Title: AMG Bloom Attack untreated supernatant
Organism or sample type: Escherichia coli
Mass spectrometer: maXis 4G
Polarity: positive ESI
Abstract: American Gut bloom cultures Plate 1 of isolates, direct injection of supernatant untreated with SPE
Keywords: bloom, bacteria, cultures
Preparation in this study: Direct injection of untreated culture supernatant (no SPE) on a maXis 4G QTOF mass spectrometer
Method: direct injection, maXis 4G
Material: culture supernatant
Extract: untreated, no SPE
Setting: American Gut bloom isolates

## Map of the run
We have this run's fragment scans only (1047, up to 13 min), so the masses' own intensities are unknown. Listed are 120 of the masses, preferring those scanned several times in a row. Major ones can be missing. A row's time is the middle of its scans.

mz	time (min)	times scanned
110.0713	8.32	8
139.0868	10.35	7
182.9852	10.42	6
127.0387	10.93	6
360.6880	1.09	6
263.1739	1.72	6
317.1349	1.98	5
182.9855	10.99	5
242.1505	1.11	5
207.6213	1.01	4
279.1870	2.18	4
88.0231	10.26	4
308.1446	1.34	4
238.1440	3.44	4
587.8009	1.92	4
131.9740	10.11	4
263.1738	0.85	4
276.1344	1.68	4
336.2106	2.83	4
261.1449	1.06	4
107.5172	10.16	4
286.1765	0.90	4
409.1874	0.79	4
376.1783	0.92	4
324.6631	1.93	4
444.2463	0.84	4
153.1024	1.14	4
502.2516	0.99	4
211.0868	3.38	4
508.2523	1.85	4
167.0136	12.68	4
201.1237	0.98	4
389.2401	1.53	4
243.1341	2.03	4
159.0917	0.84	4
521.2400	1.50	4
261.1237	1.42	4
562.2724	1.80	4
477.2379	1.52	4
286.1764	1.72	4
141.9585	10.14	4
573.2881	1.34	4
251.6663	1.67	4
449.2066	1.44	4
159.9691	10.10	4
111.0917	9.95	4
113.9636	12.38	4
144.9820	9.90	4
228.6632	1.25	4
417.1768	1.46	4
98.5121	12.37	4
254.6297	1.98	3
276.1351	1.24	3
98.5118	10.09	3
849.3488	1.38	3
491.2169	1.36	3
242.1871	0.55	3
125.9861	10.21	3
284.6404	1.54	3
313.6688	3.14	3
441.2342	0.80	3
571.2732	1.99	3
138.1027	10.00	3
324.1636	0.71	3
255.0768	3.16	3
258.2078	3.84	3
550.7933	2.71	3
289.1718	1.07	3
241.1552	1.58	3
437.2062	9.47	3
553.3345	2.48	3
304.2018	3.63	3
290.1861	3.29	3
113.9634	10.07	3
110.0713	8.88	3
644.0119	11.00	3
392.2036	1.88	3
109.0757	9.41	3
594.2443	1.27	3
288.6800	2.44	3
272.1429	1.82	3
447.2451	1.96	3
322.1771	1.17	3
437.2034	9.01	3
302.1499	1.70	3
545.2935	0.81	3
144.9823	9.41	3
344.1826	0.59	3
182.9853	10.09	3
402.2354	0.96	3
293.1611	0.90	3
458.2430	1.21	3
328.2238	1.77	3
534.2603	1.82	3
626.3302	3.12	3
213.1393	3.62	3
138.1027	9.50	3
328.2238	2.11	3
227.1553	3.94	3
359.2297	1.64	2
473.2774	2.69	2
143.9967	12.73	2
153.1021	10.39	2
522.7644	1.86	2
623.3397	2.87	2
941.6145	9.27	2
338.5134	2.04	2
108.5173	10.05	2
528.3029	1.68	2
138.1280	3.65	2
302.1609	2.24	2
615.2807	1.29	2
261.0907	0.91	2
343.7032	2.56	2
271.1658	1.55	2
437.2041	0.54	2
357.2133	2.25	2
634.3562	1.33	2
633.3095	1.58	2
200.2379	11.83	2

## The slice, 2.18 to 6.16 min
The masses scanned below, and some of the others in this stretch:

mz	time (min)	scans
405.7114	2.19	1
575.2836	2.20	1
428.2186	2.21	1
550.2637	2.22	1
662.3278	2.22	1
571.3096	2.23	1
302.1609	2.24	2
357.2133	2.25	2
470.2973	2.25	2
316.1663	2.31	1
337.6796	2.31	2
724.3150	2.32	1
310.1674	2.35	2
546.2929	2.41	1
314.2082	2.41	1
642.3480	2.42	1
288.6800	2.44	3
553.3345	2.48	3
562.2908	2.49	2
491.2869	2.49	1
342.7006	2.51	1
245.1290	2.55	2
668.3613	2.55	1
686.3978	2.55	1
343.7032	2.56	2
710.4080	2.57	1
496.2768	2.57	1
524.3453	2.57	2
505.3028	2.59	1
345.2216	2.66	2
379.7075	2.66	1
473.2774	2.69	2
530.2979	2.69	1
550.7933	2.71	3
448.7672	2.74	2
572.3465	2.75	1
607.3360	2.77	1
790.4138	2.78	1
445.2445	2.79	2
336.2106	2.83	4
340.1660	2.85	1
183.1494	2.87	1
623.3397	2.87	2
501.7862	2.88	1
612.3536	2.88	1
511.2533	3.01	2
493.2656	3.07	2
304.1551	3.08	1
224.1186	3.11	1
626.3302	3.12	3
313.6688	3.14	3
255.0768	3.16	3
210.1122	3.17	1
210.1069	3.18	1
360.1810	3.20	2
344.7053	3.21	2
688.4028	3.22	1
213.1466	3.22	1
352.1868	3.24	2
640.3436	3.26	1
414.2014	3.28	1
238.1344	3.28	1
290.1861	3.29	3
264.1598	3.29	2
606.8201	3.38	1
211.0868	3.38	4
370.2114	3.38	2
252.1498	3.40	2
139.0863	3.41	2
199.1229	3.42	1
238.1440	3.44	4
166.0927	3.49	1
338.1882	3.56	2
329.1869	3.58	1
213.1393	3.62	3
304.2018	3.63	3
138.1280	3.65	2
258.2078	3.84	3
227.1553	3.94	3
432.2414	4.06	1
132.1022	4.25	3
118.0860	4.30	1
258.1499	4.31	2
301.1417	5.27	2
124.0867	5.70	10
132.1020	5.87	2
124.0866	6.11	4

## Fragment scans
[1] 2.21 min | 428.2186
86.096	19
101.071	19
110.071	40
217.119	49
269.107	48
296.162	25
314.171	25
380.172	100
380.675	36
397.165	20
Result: Small ions: 101.071 C4H9N2O+, 86.096 C5H12N+. Possible markers: 86.096 (leucine or isoleucine immonium). No formula scored well. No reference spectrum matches.

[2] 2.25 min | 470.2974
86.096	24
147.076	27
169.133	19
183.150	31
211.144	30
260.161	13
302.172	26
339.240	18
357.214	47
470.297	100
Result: C22H40N5O6+; most likely C22H39N5O6 as [M+H]+. No structure assigned. Class: Polypeptides.
Peaks:
  86.096 C5H12N+
  147.076 C5H11N2O3+
  169.133 C9H17N2O+
  183.150 C10H19N2O+
  211.144 C11H19N2O2+
  260.161 C11H22N3O4+
  357.214 C16H29N4O5+
  470.297 precursor

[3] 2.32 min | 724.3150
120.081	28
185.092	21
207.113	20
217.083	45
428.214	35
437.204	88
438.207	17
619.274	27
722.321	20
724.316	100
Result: C31H46N7O13+; most likely C31H45N7O13 as [M+H]+. No structure assigned. Class: Polypeptides.
Possible structures for C31H45N7O13 [M+H]+ (probability):
  CC(NC(=O)C(CCC(=O)O)NC(=O)C(N)CO)C(=O)N1CCCC1C(=O)NC(CO)C(=O)NC(Cc1ccccc1)C(=O)NC(CO)C(=O)O (in silico): 0.16
  CC(NC(=O)C(CO)NC(=O)C(N)CCC(=O)O)C(=O)N1CCCC1C(=O)NC(CO)C(=O)NC(Cc1ccccc1)C(=O)NC(CO)C(=O)O (in silico): 0.04
  other: 0.80
Peaks:
  120.081 C8H10N+
  185.092 C8H13N2O3+
  207.113 C11H15N2O2+
  619.274 C28H39N6O10+
  724.316 precursor

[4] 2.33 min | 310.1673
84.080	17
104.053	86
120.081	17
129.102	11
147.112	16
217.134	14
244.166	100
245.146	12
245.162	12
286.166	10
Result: Small ions: 120.081 C8H10N+, 84.080 C5H10N+. Possible markers: 120.081 (phenylalanine immonium), 84.080 (lysine or pipecolate immonium). No formula scored well. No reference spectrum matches.

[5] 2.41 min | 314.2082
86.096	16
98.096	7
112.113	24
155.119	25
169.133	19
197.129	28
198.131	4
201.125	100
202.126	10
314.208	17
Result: Composition C15H28N3O4+; not identified further. This scan alone may not settle the call.
Peaks:
  86.096 C5H12N+
  98.096 C6H12N+
  112.113 C7H14N+
  155.119 C8H15N2O+
  169.133 C9H17N2O+
  201.125 C12H15N3+•
  314.208 precursor

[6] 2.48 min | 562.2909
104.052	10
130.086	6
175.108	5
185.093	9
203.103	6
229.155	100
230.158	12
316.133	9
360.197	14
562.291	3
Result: C24H44N5O8S+; most likely C24H43N5O8S as [M+H]+. No structure assigned.
Peaks:
  104.052 C4H10NS+
  130.086 C6H12NO2+
  175.108 C7H15N2O3+
  185.093 C8H13N2O3+
  203.103 C8H15N2O4+
  229.155 C11H21N2O3+
  316.133 C13H22N3O4S+
  562.291 precursor

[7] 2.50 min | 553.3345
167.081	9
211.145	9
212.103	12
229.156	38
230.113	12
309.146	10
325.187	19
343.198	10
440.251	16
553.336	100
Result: C26H45N6O7+; most likely C26H44N6O7 as [M+H]+. No structure assigned.
Peaks:
  167.081 C8H11N2O2+
  211.145 C11H19N2O2+
  212.103 C9H14N3O3+
  229.156 C11H21N2O3+
  230.113 C9H16N3O4+
  309.146 C15H21N2O5+
  325.187 C15H25N4O4+
  343.198 C15H27N4O5+
  553.336 precursor

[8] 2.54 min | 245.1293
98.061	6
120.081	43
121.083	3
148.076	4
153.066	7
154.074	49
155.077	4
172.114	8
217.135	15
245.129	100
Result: [M+H]+ of C14H16N2O2; probably cyclo(L-Phe-D-Pro), O=C1NC(Cc2ccccc2)C(=O)N2CCCC12 or a near isomer. Class: Carboxylic acids and derivatives.
Peaks:
  98.061 C5H8NO+
  120.081 C8H10N+
  148.076 C9H10NO+ (C5H7NO lost)
  153.066 C7H9N2O2+ (C7H8 lost)
  154.074 C7H10N2O2+•
  245.129 precursor

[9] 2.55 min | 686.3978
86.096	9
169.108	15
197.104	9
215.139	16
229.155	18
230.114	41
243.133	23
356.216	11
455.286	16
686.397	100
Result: C33H52N9O7+; most likely C33H51N9O7 as [M+H]+. No structure assigned.
Possible structures for C33H51N9O7 [M+H]+ (probability):
  CCC(C)C(NC(=O)C1CCCN1C(=O)C(Cc1ccccc1)NC(=O)C1CCCN1C(=O)CNC(=O)C(N)CCCNC(=N)N)C(=O)O: 0.47
  other: 0.53
Peaks:
  86.096 C5H12N+
  169.108 C7H13N4O+
  197.104 C8H13N4O2+
  215.139 C10H19N2O3+
  229.155 C11H21N2O3+
  243.133 C11H19N2O4+

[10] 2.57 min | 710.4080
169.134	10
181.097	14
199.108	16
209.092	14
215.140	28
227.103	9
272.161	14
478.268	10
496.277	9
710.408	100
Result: [M+H]+ of C33H55N7O10; a weak lead is CC(C)CC(NC(=O)C(NC(=O)C1CCCN1C(=O)C(N)CCC(=O)O)C(C)C)C(=O)NCC(=O)N1CCCC1C(=O)NC(C(=O)O)C(C)C or something close to it.
Peaks:
  169.134 C9H17N2O+
  181.097 C9H13N2O2+
  199.108 C9H15N2O3+
  209.092 C10H13N2O3+
  215.140 C13H17N3+•
  478.268 C23H36N5O6+
  496.277 C23H38N5O7+
  710.408 precursor

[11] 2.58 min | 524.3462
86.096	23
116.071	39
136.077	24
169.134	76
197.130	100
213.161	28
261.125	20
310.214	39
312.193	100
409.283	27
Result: C26H46N5O6+; most likely C26H45N5O6 as [M+H]+. No structure assigned.
Possible structures for C26H45N5O6 [M+H]+ (probability):
  CC(C)CC(NC(=O)C(N)C(C)C)C(=O)N1CCCC1C(=O)NC(C(=O)N1CCCC1C(=O)O)C(C)C: 0.45
  CCC(C)C(NC(=O)C(N)C(C)C)C(=O)N1CCCC1C(=O)NC(C(=O)N1CCCC1C(=O)O)C(C)C (in silico): 0.05
  other: 0.50
Peaks:
  86.096 C5H12N+
  116.071 C5H10NO2+
  169.134 C9H17N2O+
  261.125 C17H15N3+•
  312.193 C17H28O5+•

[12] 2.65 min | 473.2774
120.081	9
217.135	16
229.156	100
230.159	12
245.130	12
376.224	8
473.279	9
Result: C25H37N4O5+; most likely C25H36N4O5 as [M+H]+. No structure assigned.
Possible structures for C25H36N4O5 [M+H]+ (probability):
  CCC(C)C(NC(=O)C1CCCN1C(=O)C(Cc1ccccc1)NC(=O)C1CCCN1)C(=O)O (in silico): 0.19
  CC(C)CC(NC(=O)C1CCCN1C(=O)C(Cc1ccccc1)NC(=O)C1CCCN1)C(=O)O (in silico): 0.03
  other: 0.78
Peaks:
  120.081 C8H10N+
  229.156 C14H19N3+•
  245.130 C14H17N2O2+
  473.279 precursor

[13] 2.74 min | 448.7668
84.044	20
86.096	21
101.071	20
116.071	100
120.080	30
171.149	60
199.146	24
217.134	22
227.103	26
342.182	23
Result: Small ions: 171.149 C9H19N2O+, 120.080 C8H10N+, 116.071 C5H10NO2+, 101.071 C4H9N2O+, 86.096 C5H12N+, 84.044 C4H6NO+. Possible markers: 120.080 (phenylalanine immonium), 86.096 (leucine or isoleucine immonium), 84.044 (glutamate or glutamine fragment). No formula scored well. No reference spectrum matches.

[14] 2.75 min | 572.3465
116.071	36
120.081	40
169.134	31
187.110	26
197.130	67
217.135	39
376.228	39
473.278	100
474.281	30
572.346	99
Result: [M+H]+ of C30H45N5O6; a weak lead is CC(C)CC(NC(=O)C(Cc1ccccc1)NC(=O)C1CCCN1C(=O)C1CCCN1C(=O)C(N)C(C)C)C(=O)O or something close to it.
Possible structures for C30H45N5O6 [M+H]+ (probability):
  CC(C)CC(NC(=O)C(Cc1ccccc1)NC(=O)C1CCCN1C(=O)C1CCCN1C(=O)C(N)C(C)C)C(=O)O: 0.18
  CCC(C)C(NC(=O)C(Cc1ccccc1)NC(=O)C1CCCN1C(=O)C1CCCN1C(=O)C(N)C(C)C)C(=O)O (in silico): 0.03
  other: 0.79
Peaks:
  116.071 C5H10NO2+
  120.081 C8H10N+
  169.134 C9H17N2O+
  187.110 C11H13N3+•
  376.228 C25H30NO2+
  572.346 precursor

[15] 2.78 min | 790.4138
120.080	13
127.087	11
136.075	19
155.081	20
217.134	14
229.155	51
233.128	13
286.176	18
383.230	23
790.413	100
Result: [M+H]+ of C41H55N7O9; probably CCC(C)C(NC(=O)C1CCCN1C(=O)CNC(=O)C1CCCN1C(=O)C(Cc1ccccc1)NC(=O)C1CCCN1C(=O)C(N)Cc1ccc(O)cc1)C(=O)O or a near isomer.
Peaks:
  120.080 C8H10N+
  127.087 C6H11N2O+
  136.075 C8H10NO+
  155.081 C7H11N2O2+
  217.134 C13H17N2O+
  229.155 C11H21N2O3+
  233.128 C13H17N2O2+
  790.413 precursor

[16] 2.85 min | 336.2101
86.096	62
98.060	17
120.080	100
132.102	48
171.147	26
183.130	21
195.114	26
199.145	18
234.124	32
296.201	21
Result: Small ions: 132.102 C6H14NO2+, 120.080 C8H10N+, 86.096 C5H12N+. Possible markers: 120.080 (phenylalanine immonium), 86.096 (leucine or isoleucine immonium). Ranked ion formulas (unconfirmed): C19H31NO2P+ 0.48. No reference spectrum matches.

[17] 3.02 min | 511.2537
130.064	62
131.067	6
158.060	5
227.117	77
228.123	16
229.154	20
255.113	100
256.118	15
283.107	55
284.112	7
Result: C27H35N4O6+; most likely C27H34N4O6 as [M+H]+. No structure assigned.
Peaks:
  130.064 C9H8N+
  158.060 C10H8NO+
  227.117 C14H15N2O+
  229.154 C11H21N2O3+
  255.113 C15H15N2O2+
  283.107 C16H15N2O3+

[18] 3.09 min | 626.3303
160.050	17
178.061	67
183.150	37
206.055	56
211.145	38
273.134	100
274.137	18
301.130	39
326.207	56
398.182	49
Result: C31H44N7O7+; most likely C31H43N7O7 as [M+H]+. No structure assigned. Class: Carboxylic acids and derivatives.
Peaks:
  160.050 C8H6N3O+
  178.061 C8H8N3O2+
  183.150 C10H19N2O+
  206.055 C9H8N3O3+
  211.145 C11H19N2O2+
  398.182 C20H24N5O4+

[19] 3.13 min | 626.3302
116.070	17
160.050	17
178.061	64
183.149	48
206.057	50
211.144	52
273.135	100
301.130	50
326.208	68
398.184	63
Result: C31H44N7O7+; most likely C31H43N7O7 as [M+H]+. No structure assigned.
Peaks:
  116.070 C5H10NO2+
  160.050 C8H6N3O+
  178.061 C8H8N3O2+
  183.149 C10H19N2O+
  206.057 C9H8N3O3+
  211.144 C11H19N2O2+
  301.130 C15H17N4O3+

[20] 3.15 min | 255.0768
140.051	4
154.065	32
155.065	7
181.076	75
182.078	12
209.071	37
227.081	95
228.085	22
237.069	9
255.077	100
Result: C14H11N2O3+; most likely C14H10N2O3 as [M+H]+. No structure assigned.
Possible structures for C14H10N2O3 [M+H]+ (probability):
  9H-Pyrido(3,4-b)indole-3-carboxylic acid, 1-acetyl-, CC(=O)c1nc(C(=O)O)cc2c1[nH]c1ccccc12: 0.15
  O=C(O)c1cc2c([nH]c3ccccc32)c(C=CO)n1 (in silico): 0.10
  other: 0.75
Peaks:
  154.065 C11H8N+
  181.076 C12H9N2+ (C2H2O3 lost)
  209.071 C13H9N2O+ (CH2O2 lost)
  227.081 C13H11N2O2+ (CO lost)
  255.077 precursor

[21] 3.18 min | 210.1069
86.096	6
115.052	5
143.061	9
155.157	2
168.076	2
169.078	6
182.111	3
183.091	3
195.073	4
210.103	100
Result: Losses from the precursor: CO to 182.111. No formula scored well. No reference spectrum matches.

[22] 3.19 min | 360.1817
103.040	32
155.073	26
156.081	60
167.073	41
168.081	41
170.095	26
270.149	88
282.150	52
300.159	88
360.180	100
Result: C20H26NO5+; most likely C20H25NO5 as [M+H]+. No structure assigned.
Peaks:
  155.073 C11H9N+•
  156.081 C11H10N+
  167.073 C12H9N+•
  168.081 C12H10N+
  270.149 C17H20NO2+ (C3H6O3 lost)
  282.150 C18H20NO2+ (C2H6O3 lost)
  300.159 C18H22NO3+ (C2H4O2 lost)
  360.180 precursor

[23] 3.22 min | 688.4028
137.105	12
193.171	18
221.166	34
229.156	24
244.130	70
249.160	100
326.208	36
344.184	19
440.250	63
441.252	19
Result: No formula scored well. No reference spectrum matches.

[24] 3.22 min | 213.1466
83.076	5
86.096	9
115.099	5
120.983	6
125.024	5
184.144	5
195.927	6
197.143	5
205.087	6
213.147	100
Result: No formula scored well. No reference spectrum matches.

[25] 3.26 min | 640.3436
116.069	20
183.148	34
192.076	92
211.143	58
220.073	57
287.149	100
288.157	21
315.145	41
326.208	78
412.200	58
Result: C32H46N7O7+; most likely C32H45N7O7 as [M+H]+. No structure assigned. Class: Carboxylic acids and derivatives.
Peaks:
  192.076 C9H10N3O2+
  211.143 C11H19N2O2+
  412.200 C21H26N5O4+

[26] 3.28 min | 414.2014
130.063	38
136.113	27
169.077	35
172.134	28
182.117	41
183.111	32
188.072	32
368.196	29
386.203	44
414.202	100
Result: Tentative composition C22H28N3O5+. This scan alone may not settle the call.

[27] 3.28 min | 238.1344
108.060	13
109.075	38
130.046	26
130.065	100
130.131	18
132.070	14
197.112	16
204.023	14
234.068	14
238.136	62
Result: Small ions: 130.065 C9H8N+. Possible markers: 130.065 (indole methylene). No formula scored well. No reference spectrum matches.

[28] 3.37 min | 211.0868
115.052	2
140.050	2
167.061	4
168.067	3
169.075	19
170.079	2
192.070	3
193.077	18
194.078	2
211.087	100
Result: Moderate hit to 1-acetyl beta carboline, CC(=O)c1nccc2c1[nH]c1ccccc12; C13H10N2O as [M+H]+. The formula is firmer than the structure.
Peaks:
  169.075 C11H9N2+ (C2H2O lost)
  193.077 C13H9N2+ (H2O lost)
  211.087 precursor

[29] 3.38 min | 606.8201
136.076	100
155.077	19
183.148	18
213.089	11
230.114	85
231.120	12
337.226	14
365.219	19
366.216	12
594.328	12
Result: Small ions: 136.076 C8H10NO+. Possible markers: 136.076 (tyrosine immonium). No formula scored well. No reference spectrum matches.

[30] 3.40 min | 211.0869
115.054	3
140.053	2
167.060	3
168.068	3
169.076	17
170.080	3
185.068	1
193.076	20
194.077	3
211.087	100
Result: Tentative: 1-acetyl beta carboline (C13H10N2O, [M+H]+), CC(=O)c1nccc2c1[nH]c1ccccc12, or a close isomer.
Peaks:
  167.060 C11H7N2+ (C2H4O lost)
  169.076 C11H9N2+ (C2H2O lost)
  193.076 C13H9N2+ (H2O lost)
  211.087 precursor

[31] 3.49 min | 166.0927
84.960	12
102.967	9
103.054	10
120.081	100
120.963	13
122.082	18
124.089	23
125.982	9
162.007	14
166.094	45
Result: No formula scored well. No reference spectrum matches.

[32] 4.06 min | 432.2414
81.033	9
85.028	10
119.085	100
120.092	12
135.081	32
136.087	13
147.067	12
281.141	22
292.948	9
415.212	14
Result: Composition C24H34NO6+; not identified further. This scan alone may not settle the call.
Peaks:
  81.033 C5H5O+
  85.028 C4H5O2+
  119.085 C9H11+
  135.081 C9H11O+
  281.141 C18H19NO2+•
  415.212 C24H31O6+ (NH3 lost)

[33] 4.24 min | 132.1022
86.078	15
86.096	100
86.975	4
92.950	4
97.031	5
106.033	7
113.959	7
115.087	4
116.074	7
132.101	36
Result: C6H14NO2+; most likely C6H13NO2 as [M+H]+. No structure assigned. Class: Carboxylic acids and derivatives.
Possible structures for C6H13NO2 [M+H]+ (probability):
  Leucine, CC(C)CC(N)C(=O)O: 0.21
  Isoleucine, CCC(C)C(N)C(=O)O: 0.05
  other: 0.74
Peaks:
  86.096 C5H12N+ (CH2O2 lost)
  132.101 precursor

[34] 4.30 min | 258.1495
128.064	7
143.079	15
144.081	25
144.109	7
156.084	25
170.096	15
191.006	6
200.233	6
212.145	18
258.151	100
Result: Small ions: 170.096 C12H12N+, 144.081 C10H10N+. No formula scored well. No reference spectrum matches.

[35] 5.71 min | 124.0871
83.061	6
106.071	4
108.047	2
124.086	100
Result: Composition C6H10N3+; not identified further.
Peaks:
  83.061 C4H7N2+ (C2H3N lost)
  124.086 precursor

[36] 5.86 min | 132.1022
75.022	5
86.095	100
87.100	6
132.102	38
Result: C6H14NO2+; most likely C6H13NO2 as [M+H]+. No structure assigned. Class: Carboxylic acids and derivatives.
Peaks:
  86.095 C5H12N+ (CH2O2 lost)
  132.102 precursor

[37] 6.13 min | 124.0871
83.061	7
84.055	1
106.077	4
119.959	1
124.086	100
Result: Composition C6H10N3+; not identified further.
Peaks:
  83.061 C4H7N2+ (C2H3N lost)
  84.055 C3H6N3+ (C3H4 lost)
  124.086 precursor

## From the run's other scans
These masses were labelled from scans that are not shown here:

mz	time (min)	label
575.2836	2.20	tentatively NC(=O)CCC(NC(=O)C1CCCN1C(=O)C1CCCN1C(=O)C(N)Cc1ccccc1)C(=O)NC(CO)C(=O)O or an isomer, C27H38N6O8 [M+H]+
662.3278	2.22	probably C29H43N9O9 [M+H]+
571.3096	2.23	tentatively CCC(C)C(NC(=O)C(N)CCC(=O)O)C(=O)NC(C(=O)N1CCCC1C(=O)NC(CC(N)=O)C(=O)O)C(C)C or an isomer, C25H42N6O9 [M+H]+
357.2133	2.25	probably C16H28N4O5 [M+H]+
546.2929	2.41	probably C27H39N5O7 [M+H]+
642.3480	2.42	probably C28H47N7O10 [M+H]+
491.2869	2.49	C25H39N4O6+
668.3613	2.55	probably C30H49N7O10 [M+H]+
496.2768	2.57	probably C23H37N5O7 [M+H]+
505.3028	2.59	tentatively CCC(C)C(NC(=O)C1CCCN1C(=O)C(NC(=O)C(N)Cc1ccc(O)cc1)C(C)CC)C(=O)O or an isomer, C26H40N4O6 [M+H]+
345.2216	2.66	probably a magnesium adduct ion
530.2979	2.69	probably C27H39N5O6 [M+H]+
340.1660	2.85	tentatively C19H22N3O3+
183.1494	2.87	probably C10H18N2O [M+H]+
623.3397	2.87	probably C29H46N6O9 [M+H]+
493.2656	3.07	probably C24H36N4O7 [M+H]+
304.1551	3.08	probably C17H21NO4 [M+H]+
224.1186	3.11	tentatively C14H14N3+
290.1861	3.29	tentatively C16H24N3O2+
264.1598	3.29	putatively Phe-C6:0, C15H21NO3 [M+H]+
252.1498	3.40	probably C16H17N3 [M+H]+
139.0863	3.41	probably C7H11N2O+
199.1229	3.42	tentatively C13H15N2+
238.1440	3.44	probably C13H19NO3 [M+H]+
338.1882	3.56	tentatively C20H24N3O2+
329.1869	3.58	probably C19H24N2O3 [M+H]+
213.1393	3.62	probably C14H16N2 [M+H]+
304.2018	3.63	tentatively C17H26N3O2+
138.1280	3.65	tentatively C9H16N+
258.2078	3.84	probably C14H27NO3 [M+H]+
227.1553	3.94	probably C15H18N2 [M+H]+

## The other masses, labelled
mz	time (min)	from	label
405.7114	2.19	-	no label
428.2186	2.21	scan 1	no label
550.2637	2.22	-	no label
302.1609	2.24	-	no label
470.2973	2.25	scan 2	probably C22H39N5O6 [M+H]+
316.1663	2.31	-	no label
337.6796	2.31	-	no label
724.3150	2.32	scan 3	probably C31H45N7O13 [M+H]+
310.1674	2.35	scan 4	no label
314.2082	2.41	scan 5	probably C15H28N3O4+
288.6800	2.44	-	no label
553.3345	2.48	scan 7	probably C26H44N6O7 [M+H]+
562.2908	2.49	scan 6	probably C24H43N5O8S [M+H]+
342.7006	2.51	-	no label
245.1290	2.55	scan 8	likely cyclo(L-Phe-D-Pro) or an isomer, C14H16N2O2 [M+H]+
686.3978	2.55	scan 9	probably C33H51N9O7 [M+H]+
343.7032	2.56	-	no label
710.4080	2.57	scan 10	tentatively CC(C)CC(NC(=O)C(NC(=O)C1CCCN1C(=O)C(N)CCC(=O)O)C(C)C)C(=O)NCC(=O)N1CCCC1C(=O)NC(C(=O)O)C(C)C or an isomer, C33H55N7O10 [M+H]+
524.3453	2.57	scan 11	probably C26H45N5O6 [M+H]+
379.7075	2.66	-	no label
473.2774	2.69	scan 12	probably C25H36N4O5 [M+H]+
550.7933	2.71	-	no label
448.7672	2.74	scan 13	no label
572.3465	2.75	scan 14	tentatively CC(C)CC(NC(=O)C(Cc1ccccc1)NC(=O)C1CCCN1C(=O)C1CCCN1C(=O)C(N)C(C)C)C(=O)O or an isomer, C30H45N5O6 [M+H]+
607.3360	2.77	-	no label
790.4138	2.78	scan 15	likely CCC(C)C(NC(=O)C1CCCN1C(=O)CNC(=O)C1CCCN1C(=O)C(Cc1ccccc1)NC(=O)C1CCCN1C(=O)C(N)Cc1ccc(O)cc1)C(=O)O or an isomer, C41H55N7O9 [M+H]+
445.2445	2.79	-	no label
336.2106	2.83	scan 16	no label
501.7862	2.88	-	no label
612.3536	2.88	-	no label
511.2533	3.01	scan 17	probably C27H34N4O6 [M+H]+
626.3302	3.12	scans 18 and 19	probably C31H43N7O7 [M+H]+
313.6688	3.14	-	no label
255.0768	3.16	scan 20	probably C14H10N2O3 [M+H]+
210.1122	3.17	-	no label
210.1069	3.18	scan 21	no label
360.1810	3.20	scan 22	probably C20H25NO5 [M+H]+
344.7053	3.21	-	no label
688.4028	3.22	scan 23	no label
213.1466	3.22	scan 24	no label
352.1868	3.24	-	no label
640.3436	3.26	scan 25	probably C32H45N7O7 [M+H]+
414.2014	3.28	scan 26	tentatively C22H28N3O5+
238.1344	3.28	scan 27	no label
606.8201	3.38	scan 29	no label
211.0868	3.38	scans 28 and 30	tentatively 1-acetyl beta carboline or an isomer, C13H10N2O [M+H]+
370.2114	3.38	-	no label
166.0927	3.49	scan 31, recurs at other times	no label (perhaps background, or a peak's tail)
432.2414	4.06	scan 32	probably C24H34NO6+
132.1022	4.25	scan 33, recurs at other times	probably C6H13NO2 [M+H]+ (perhaps background, or a peak's tail)
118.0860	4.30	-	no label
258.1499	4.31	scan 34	no label
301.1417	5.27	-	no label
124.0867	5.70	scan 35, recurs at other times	C6H10N3+ (perhaps background, or a peak's tail)
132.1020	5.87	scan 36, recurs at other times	probably C6H13NO2 [M+H]+ (perhaps background, or a peak's tail)
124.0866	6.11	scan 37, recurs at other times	C6H10N3+ (perhaps background, or a peak's tail)